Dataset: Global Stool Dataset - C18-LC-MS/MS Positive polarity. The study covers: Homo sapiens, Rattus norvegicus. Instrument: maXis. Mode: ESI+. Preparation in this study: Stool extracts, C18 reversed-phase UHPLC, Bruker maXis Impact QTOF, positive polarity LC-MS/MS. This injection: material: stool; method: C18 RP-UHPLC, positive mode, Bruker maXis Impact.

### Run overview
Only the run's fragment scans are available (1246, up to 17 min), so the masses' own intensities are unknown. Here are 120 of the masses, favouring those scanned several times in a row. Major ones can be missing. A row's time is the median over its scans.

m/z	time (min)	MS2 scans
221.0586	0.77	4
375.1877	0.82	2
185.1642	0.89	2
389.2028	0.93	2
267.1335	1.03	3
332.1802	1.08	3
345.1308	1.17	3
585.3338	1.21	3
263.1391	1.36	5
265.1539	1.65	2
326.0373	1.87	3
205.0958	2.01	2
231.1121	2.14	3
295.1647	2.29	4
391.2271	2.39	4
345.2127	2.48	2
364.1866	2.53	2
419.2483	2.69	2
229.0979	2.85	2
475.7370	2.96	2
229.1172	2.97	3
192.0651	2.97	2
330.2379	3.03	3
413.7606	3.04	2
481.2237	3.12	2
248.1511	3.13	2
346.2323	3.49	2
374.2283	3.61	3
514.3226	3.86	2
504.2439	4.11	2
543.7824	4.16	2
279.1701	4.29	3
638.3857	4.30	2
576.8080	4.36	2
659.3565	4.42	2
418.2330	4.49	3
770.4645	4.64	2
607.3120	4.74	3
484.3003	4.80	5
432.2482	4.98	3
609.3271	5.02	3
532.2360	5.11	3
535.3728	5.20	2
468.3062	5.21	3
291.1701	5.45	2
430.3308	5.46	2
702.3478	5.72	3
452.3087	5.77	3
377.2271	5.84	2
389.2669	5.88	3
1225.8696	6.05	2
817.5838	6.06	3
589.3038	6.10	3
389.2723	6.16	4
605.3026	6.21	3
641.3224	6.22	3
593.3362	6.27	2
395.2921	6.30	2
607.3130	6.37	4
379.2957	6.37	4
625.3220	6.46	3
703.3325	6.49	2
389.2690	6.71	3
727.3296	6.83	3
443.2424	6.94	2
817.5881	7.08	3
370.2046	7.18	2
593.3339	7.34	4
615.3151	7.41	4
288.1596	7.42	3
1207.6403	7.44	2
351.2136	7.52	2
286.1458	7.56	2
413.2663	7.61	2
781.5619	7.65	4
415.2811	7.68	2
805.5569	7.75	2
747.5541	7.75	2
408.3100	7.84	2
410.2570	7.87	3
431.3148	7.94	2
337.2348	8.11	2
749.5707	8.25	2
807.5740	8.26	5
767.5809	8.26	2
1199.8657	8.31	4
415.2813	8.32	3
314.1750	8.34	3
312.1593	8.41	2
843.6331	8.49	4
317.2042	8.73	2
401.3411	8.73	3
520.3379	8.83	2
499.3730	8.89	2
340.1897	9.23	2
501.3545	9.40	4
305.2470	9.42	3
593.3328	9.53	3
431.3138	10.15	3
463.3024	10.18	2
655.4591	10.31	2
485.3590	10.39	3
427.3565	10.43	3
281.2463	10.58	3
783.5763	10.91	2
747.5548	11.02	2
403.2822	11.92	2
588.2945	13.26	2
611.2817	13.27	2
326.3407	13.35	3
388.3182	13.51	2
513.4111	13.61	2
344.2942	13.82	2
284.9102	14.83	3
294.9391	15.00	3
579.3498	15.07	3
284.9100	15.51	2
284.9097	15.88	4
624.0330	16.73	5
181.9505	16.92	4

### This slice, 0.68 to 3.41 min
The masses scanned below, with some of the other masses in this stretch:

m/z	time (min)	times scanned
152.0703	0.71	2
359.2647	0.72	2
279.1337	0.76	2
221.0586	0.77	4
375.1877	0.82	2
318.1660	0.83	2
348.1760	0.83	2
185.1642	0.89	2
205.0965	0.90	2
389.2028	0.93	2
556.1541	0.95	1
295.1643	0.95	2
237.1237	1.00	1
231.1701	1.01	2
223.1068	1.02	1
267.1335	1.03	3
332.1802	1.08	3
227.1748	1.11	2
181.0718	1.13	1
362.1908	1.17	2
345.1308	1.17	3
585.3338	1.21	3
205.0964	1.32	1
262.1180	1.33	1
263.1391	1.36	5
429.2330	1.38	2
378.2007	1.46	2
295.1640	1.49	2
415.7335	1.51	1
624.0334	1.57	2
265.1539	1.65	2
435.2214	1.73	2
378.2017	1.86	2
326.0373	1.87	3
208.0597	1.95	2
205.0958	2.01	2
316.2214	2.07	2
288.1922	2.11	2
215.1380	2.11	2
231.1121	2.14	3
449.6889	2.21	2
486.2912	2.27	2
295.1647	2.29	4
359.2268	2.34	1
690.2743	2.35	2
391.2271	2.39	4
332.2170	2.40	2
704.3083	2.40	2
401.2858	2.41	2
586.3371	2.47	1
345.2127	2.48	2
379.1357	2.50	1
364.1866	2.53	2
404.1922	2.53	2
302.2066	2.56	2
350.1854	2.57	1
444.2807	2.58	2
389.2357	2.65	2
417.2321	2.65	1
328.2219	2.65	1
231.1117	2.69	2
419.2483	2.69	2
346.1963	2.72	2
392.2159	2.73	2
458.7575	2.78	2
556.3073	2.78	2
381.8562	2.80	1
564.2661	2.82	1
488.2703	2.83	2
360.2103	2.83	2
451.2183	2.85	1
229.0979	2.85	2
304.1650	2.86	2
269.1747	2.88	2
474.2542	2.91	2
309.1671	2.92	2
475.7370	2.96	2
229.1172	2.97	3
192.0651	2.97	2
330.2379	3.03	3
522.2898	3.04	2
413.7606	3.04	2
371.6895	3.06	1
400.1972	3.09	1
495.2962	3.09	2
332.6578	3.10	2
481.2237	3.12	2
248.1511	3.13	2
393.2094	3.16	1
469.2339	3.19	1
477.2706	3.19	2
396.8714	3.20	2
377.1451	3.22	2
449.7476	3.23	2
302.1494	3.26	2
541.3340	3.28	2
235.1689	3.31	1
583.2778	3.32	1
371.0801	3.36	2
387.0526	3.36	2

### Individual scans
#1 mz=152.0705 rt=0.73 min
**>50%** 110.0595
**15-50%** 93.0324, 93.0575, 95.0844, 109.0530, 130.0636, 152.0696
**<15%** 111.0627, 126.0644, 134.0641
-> Fragment formulas: 110.0595 C6H8NO+, 93.0324 C6H5O+. Likely formula C8H9NO2 ([M+H]+, ion C8H10NO2+).
Chance of each structure for C8H9NO2 [M+H]+:
28% Acetaminophen, CC(=O)Nc1ccc(O)cc1
6% N-[(E)-2-(furan-3-yl)ethenyl]acetamide, CC(=O)NC=Cc1ccoc1
66% something else

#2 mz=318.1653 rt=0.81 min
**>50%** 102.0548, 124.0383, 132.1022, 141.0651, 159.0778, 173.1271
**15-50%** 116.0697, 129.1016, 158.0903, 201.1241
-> Fragments: 173.1271 C8H17N2O2+, 141.0651 C6H9N2O2+, 132.1022 C6H14NO2+, 124.0383 C6H6NO2+, 116.0697 C5H10NO2+, 102.0548 C4H8NO2+. Tentative composition C13H24N3O6+.
Chance of each structure for C13H23N3O6 [M+H]+:
15% Gly-Glu-Leu, CC(C)CC(NC(=O)C(CCC(=O)O)NC(=O)CN)C(=O)O
4% Gly-Glu-Ile, CCC(C)C(NC(=O)C(CCC(=O)O)NC(=O)CN)C(=O)O
81% something else

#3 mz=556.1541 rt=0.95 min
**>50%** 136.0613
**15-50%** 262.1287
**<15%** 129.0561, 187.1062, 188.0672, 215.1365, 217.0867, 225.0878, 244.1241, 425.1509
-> Tentative composition C20H27N7O10P+.
Chance of each structure for C20H26N7O10P [M+H]+:
40% Cc1cn(C2CC(OP(=O)(O)OCC3OC(n4cnc5c(N)ncnc54)CC3O)C(CO)O2)c(=O)[nH]c1=O
60% something else

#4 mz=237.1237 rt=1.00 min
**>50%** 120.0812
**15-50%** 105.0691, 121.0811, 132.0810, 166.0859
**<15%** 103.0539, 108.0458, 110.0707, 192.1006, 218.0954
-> Likely formula C12H16N2O3 ([M+H]+, ion C12H17N2O3+).

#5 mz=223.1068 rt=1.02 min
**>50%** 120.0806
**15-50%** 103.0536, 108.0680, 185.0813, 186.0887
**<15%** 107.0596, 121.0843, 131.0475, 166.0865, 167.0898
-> Assigned ions: 166.0865 C9H12NO2+, 120.0806 C8H10N+, 107.0596 C6H7N2+, 103.0536 C8H7+. Likely Glycyl-phenylalanine, NCC(=O)NC(Cc1ccccc1)C(=O)O or a close isomer (C11H14N2O3, [M+H]+). Class: Carboxylic acids and derivatives.

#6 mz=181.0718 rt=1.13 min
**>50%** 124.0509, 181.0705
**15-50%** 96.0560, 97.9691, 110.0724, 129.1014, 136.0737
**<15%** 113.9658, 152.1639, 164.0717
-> Tentatively Theophylline, Cn1c(=O)c2[nH]cnc2n(C)c1=O (C7H8N4O2, [M+H]+).

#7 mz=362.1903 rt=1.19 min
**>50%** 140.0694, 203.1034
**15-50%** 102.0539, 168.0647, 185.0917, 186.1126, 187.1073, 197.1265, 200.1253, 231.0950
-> By mass alone: 102.0539 C4H8NO2+.

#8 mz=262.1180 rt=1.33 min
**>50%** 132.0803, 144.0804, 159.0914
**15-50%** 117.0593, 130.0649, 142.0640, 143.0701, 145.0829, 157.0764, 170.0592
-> [M+H]+ of C13H15N3O3. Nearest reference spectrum Trp-gly, NC(Cc1c[nH]c2ccccc12)C(=O)NCC(=O)O; the fit is partial, so an isomer is as likely. Belongs to Organic acids and derivatives > Carboxylic acids and derivatives.

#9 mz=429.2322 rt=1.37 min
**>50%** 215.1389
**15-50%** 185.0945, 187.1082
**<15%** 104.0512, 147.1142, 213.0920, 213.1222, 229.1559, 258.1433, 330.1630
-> Likely formula C19H32N4O7 ([M+H]+, ion C19H33N4O7+). A better scan would help confirm this.
Chance of each structure for C19H32N4O7 [M+H]+:
11% CC(C)C(N)C(=O)NC(CC(=O)O)C(=O)N1CCCC1C(=O)NC(C(=O)O)C(C)C (in silico)
89% something else

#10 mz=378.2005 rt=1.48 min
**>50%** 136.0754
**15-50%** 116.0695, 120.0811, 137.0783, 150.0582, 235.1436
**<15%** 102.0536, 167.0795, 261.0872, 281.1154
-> Assigned ions: 261.0872 C13H13N2O4+, 235.1436 C13H19N2O2+, 136.0754 C8H10NO+, 120.0811 C8H10N+, 116.0695 C5H10NO2+, 102.0536 C4H8NO2+. Tentative composition C19H28N3O5+.

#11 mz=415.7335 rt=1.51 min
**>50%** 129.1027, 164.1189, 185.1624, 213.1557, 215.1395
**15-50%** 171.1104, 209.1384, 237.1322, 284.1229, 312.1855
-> By mass alone: 129.1027 C6H13N2O+.

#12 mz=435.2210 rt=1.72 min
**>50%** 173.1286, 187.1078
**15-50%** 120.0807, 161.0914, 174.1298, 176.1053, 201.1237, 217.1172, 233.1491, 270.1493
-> By mass alone: 161.0914 C6H13N2O3+, 120.0807 C8H10N+.

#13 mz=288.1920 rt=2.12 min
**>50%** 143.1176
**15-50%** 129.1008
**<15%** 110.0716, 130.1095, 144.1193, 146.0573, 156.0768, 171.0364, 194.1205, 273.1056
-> Assigned product ions: 143.1176 C7H15N2O+, 129.1008 C6H13N2O+. Likely formula C13H25N3O4 ([M+H]+, ion C13H26N3O4+).

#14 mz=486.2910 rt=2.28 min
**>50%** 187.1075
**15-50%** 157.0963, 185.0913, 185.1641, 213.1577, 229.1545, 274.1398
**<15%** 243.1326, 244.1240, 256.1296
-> Likely formula C22H39N5O7 ([M+H]+, ion C22H40N5O7+). Class: Polypeptides.

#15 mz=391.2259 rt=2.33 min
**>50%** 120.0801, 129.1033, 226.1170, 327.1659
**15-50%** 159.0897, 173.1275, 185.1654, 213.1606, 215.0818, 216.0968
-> By mass alone: 120.0801 C8H10N+.

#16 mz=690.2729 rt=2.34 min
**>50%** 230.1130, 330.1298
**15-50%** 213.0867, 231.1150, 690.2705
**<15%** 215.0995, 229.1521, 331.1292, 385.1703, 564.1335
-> Likely formula C27H43N7O12S ([M+H]+, ion C27H44N7O12S+). Class: Carboxylic acids and derivatives. A better scan would help confirm this.

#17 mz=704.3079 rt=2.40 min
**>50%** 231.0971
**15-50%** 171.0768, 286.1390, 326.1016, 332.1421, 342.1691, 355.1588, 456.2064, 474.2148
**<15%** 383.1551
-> Unassigned.

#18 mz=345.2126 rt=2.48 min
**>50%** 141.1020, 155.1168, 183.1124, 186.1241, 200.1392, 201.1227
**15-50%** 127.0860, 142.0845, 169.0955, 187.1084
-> Peaks explained: 201.1227 C9H17N2O3+, 200.1392 C9H18N3O2+, 186.1241 C8H16N3O2+, 183.1124 C9H15N2O2+, 155.1168 C8H15N2O+, 141.1020 C7H13N2O+. Likely formula C15H28N4O5 ([M+H]+, ion C15H29N4O5+).

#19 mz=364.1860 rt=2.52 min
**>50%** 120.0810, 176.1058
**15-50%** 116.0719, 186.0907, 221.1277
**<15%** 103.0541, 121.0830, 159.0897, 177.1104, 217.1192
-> Assigned ions: 221.1277 C12H17N2O2+, 217.1192 C9H17N2O4+, 186.0907 C12H12NO+, 176.1058 C11H14NO+, 120.0810 C8H10N+, 103.0541 C8H7+. Likely formula C18H25N3O5 ([M+H]+, ion C18H26N3O5+). Class: Carboxylic acids and derivatives.
Chance of each structure for C18H25N3O5 [M+H]+:
53% Phe-Thr-Pro, CC(O)C(NC(=O)C(N)Cc1ccccc1)C(=O)N1CCCC1C(=O)O
11% Thr-Phe-Pro, CC(O)C(N)C(=O)NC(Cc1ccccc1)C(=O)N1CCCC1C(=O)O
36% something else

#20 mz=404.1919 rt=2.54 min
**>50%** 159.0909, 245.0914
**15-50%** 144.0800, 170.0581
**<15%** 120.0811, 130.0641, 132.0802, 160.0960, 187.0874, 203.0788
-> Likely formula C19H25N5O5 ([M+H]+, ion C19H26N5O5+). Class: Polypeptides.
Chance of each structure for C19H25N5O5 [M+H]+:
22% CC(N)C(=O)NC(C)C(=O)NC(Cc1c[nH]c2ccccc12)C(=O)NCC(=O)O (in silico)
78% something else

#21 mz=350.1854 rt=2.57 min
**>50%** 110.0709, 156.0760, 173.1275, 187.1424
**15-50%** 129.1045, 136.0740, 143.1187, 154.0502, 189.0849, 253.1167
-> By mass alone: 143.1187 C7H15N2O+.

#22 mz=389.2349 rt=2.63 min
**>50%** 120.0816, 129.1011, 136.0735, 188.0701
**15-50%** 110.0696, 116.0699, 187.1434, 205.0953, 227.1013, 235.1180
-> By mass alone: 120.0816 C8H10N+, 116.0699 C5H10NO2+.

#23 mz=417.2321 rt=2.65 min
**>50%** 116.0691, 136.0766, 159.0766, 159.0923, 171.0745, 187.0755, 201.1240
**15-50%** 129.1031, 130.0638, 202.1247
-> By mass alone: 136.0766 C8H10NO+, 129.1031 C6H13N2O+, 116.0691 C5H10NO2+.

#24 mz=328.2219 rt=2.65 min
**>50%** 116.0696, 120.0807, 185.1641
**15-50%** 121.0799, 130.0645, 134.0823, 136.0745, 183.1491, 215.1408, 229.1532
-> Likely formula C16H29N3O4 ([M+H]+, ion C16H30N3O4+). Class: Carboxylic acids and derivatives. A better scan would help confirm this.
Chance of each structure for C16H29N3O4 [M+H]+:
9% Val-Leu-Pro, CC(C)CC(NC(=O)C(N)C(C)C)C(=O)N1CCCC1C(=O)O
8% Val-Ile-Pro, CCC(C)C(NC(=O)C(N)C(C)C)C(=O)N1CCCC1C(=O)O
4% Ile-Val-Pro, CCC(C)C(N)C(=O)NC(C(=O)N1CCCC1C(=O)O)C(C)C
79% something else

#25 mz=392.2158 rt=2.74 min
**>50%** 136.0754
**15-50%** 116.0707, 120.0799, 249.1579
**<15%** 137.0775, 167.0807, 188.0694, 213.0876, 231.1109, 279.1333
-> By mass alone: 116.0707 C5H10NO2+.

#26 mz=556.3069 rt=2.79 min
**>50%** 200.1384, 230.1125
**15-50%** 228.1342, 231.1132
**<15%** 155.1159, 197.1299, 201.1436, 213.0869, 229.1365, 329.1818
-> Likely formula C24H41N7O8 ([M+H]+, ion C24H42N7O8+).
Chance of each structure for C24H41N7O8 [M+H]+:
14% CCC(C)C(NC(=O)C(N)CC(N)=O)C(=O)NC(C(=O)N1CCCC1C(=O)NC(CC(N)=O)C(=O)O)C(C)C (in silico)
5% CC(C)CC(NC(=O)C(N)CC(N)=O)C(=O)NC(C(=O)N1CCCC1C(=O)NC(CC(N)=O)C(=O)O)C(C)C (in silico)
4% CC(NC(=O)CN)C(=O)NC(C(=O)NC(C(=O)N1CCCC1C(=O)NC(CC(N)=O)C(=O)O)C(C)C)C(C)C
77% something else

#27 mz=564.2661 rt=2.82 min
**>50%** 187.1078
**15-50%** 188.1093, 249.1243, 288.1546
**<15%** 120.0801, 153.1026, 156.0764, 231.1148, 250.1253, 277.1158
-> Likely formula C26H37N5O9 ([M+H]+, ion C26H38N5O9+). Class: Polypeptides.
Chance of each structure for C26H37N5O9 [M+H]+:
20% CC(NC(=O)C1CCCN1C(=O)C(NC(=O)C(Cc1ccccc1)NC(=O)C(N)CCC(=O)O)C(C)O)C(=O)O (in silico)
80% something else

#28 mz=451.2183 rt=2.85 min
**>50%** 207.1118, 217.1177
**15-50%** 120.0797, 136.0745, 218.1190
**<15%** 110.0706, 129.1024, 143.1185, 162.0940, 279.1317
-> Tentative composition C21H31N4O7+.

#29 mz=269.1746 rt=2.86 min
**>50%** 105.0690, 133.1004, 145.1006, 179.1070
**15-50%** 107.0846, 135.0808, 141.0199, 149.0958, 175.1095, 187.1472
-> Assigned ions: 179.1070 C11H15O2+, 145.1006 C11H13+, 135.0808 C9H11O+, 133.1004 C10H13+, 107.0846 C8H11+, 105.0690 C8H9+. Best formula C15H24O4 as [M+H]+; not identified further.

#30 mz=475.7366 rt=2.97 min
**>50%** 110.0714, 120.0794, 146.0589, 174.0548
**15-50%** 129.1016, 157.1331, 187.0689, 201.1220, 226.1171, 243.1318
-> Unknown.

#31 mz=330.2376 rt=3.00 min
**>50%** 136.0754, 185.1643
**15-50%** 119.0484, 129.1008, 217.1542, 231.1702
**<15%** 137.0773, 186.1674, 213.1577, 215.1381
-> Likely formula C16H31N3O4 ([M+H]+, ion C16H32N3O4+).
Chance of each structure for C16H31N3O4 [M+H]+:
25% Leu-Val-Val, CC(C)CC(N)C(=O)NC(C(=O)NC(C(=O)O)C(C)C)C(C)C
14% Ile-Val-Val, CCC(C)C(N)C(=O)NC(C(=O)NC(C(=O)O)C(C)C)C(C)C
7% Val-Ile-Val, CCC(C)C(NC(=O)C(N)C(C)C)C(=O)NC(C(=O)O)C(C)C
5% Val-Leu-Val, CC(C)CC(NC(=O)C(N)C(C)C)C(=O)NC(C(=O)O)C(C)C
49% something else

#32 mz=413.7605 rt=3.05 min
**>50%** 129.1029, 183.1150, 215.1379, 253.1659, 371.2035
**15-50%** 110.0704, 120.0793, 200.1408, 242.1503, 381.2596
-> By mass alone: 129.1029 C6H13N2O+.

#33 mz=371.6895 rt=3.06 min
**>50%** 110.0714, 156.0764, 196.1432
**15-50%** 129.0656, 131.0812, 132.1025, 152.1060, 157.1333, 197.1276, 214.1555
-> By mass alone: 132.1025 C6H14NO2+.

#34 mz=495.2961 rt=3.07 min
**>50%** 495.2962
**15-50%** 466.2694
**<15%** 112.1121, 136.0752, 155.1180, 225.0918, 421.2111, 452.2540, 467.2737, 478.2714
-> Likely formula C28H38N4O4 ([M+H]+, ion C28H39N4O4+).
Chance of each structure for C28H38N4O4 [M+H]+:
8% O=C1CC2NCCCNCCCCN(CCCN1)C(=O)CCc1ccc(O)c(c1)Oc1ccc2cc1 (in silico)
3% O=C1CC2NCCCNCCCCN(CCCN1)C(=O)C(Cc1ccc(O)cc1)c1cc2ccc1O (in silico)
89% something else

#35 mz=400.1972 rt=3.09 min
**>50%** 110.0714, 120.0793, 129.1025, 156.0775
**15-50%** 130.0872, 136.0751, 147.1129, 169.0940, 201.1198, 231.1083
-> By mass alone: 130.0872 C6H12NO2+, 129.1025 C6H13N2O+.

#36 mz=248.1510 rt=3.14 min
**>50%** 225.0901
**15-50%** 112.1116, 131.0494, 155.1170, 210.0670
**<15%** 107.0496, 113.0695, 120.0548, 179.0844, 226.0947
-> By mass alone: 112.1116 C7H14N+.

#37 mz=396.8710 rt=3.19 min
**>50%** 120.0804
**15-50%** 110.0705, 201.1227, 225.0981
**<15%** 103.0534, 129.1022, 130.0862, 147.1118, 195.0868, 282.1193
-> By mass alone: 147.1118 C6H15N2O2+, 120.0804 C8H10N+.

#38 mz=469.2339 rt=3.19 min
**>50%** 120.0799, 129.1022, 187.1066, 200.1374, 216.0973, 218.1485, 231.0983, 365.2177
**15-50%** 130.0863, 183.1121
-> No confident match or formula.

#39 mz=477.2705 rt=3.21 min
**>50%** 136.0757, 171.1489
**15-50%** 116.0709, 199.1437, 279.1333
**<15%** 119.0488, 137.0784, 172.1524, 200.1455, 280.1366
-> Assigned ions: 279.1333 C14H19N2O4+, 199.1437 C10H19N2O2+, 171.1489 C9H19N2O+, 136.0757 C8H10NO+, 119.0488 C8H7O+, 116.0709 C5H10NO2+. Likely formula C24H36N4O6 ([M+H]+, ion C24H37N4O6+).
Chance of each structure for C24H36N4O6 [M+H]+:
22% CC(C)C(N)C(=O)NC(C(=O)NC(Cc1ccc(O)cc1)C(=O)N1CCCC1C(=O)O)C(C)C (in silico)
78% something else

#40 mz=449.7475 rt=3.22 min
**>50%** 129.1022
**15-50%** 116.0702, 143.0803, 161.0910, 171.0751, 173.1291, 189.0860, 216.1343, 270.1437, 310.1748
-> By mass alone: 161.0910 C6H13N2O3+, 116.0702 C5H10NO2+.

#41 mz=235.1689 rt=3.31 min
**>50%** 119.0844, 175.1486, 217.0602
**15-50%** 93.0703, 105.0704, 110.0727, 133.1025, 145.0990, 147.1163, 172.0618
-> Precursor loses C2H4O2 to 175.1486. Composition C15H23O2+; not identified further. Much of the strong signal is not assigned to this ion.

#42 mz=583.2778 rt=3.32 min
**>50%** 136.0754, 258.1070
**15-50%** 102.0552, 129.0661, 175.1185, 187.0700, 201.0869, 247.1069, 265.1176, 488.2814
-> By mass alone: 102.0552 C4H8NO2+.

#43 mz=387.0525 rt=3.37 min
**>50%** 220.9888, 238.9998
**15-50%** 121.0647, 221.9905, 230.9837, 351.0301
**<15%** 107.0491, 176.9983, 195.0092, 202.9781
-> Precursor loses 2 H2O to 351.0301.

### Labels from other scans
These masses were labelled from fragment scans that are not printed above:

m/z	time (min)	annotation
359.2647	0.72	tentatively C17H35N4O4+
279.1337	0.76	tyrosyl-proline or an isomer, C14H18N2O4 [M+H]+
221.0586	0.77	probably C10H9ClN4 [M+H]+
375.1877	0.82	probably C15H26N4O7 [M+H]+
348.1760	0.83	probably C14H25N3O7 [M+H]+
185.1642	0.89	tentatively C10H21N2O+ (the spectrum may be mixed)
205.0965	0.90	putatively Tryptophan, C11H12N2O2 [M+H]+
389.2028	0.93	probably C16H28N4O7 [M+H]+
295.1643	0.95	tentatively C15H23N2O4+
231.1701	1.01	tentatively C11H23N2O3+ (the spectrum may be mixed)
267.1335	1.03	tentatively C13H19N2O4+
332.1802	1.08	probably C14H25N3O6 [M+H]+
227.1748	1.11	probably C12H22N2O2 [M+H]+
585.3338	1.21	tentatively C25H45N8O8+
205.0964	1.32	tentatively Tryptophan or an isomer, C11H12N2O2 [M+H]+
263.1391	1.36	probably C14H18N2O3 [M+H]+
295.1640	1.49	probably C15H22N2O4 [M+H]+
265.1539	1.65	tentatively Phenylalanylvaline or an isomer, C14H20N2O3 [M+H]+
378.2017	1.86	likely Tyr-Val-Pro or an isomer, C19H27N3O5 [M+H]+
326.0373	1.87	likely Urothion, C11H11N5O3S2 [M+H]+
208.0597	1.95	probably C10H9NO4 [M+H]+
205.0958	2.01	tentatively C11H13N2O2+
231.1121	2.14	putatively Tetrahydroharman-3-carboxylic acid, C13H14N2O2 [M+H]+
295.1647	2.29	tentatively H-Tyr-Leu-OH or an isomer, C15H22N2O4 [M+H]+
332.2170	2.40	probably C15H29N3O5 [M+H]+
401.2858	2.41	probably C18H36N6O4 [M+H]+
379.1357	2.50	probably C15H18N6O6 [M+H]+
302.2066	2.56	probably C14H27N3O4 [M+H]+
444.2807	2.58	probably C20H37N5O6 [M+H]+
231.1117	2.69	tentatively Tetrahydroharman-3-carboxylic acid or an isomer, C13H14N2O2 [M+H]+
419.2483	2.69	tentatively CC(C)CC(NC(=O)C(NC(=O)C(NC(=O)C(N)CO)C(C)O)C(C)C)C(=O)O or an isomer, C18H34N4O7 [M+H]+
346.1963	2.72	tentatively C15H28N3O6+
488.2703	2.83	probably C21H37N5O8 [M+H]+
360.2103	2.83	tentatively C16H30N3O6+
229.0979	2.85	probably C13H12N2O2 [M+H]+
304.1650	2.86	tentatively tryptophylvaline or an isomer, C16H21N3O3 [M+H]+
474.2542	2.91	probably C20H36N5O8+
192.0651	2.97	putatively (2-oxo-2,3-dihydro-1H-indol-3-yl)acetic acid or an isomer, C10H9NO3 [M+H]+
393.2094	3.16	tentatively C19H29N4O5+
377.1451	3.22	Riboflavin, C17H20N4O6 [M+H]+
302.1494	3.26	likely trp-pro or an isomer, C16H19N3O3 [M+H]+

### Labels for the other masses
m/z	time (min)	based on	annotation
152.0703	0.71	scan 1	probably C8H9NO2 [M+H]+
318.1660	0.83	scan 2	tentatively C13H24N3O6+
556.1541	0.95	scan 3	tentatively C20H27N7O10P+
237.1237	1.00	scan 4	probably C12H16N2O3 [M+H]+
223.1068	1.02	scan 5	likely Glycyl-phenylalanine or an isomer, C11H14N2O3 [M+H]+
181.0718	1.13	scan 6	tentatively Theophylline, C7H8N4O2 [M+H]+
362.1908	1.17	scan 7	unassigned
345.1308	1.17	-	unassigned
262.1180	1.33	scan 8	tentatively Trp-gly or an isomer, C13H15N3O3 [M+H]+
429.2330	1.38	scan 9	probably C19H32N4O7 [M+H]+
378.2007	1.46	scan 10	tentatively C19H28N3O5+
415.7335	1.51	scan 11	unassigned
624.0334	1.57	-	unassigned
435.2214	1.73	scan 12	unassigned
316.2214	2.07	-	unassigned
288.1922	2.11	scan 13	probably C13H25N3O4 [M+H]+
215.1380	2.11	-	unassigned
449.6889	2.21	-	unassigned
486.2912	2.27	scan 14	probably C22H39N5O7 [M+H]+
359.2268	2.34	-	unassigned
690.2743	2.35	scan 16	probably C27H43N7O12S [M+H]+
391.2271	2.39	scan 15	unassigned
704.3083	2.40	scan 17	unassigned
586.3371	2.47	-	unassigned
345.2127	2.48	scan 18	probably C15H28N4O5 [M+H]+
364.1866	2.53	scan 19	probably C18H25N3O5 [M+H]+
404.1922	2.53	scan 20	probably C19H25N5O5 [M+H]+
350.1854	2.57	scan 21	unassigned
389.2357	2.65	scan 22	unassigned
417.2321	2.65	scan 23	unassigned
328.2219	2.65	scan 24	probably C16H29N3O4 [M+H]+
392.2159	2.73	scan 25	unassigned
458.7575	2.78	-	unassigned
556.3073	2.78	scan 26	probably C24H41N7O8 [M+H]+
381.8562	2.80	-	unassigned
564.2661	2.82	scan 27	probably C26H37N5O9 [M+H]+
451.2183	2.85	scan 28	tentatively C21H31N4O7+
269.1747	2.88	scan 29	probably C15H24O4 [M+H]+
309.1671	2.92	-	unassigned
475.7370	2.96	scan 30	unassigned
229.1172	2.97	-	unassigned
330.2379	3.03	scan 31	probably C16H31N3O4 [M+H]+
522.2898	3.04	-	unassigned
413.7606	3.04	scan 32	unassigned
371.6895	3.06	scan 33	unassigned
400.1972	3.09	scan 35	unassigned
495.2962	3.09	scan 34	probably C28H38N4O4 [M+H]+
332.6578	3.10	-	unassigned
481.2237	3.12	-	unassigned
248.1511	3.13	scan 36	unassigned
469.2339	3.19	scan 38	unassigned
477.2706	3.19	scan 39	probably C24H36N4O6 [M+H]+
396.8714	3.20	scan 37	unassigned
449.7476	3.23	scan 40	unassigned
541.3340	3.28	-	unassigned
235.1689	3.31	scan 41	probably C15H23O2+ (the spectrum may be mixed)
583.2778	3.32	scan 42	unassigned
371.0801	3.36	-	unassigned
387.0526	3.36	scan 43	unassigned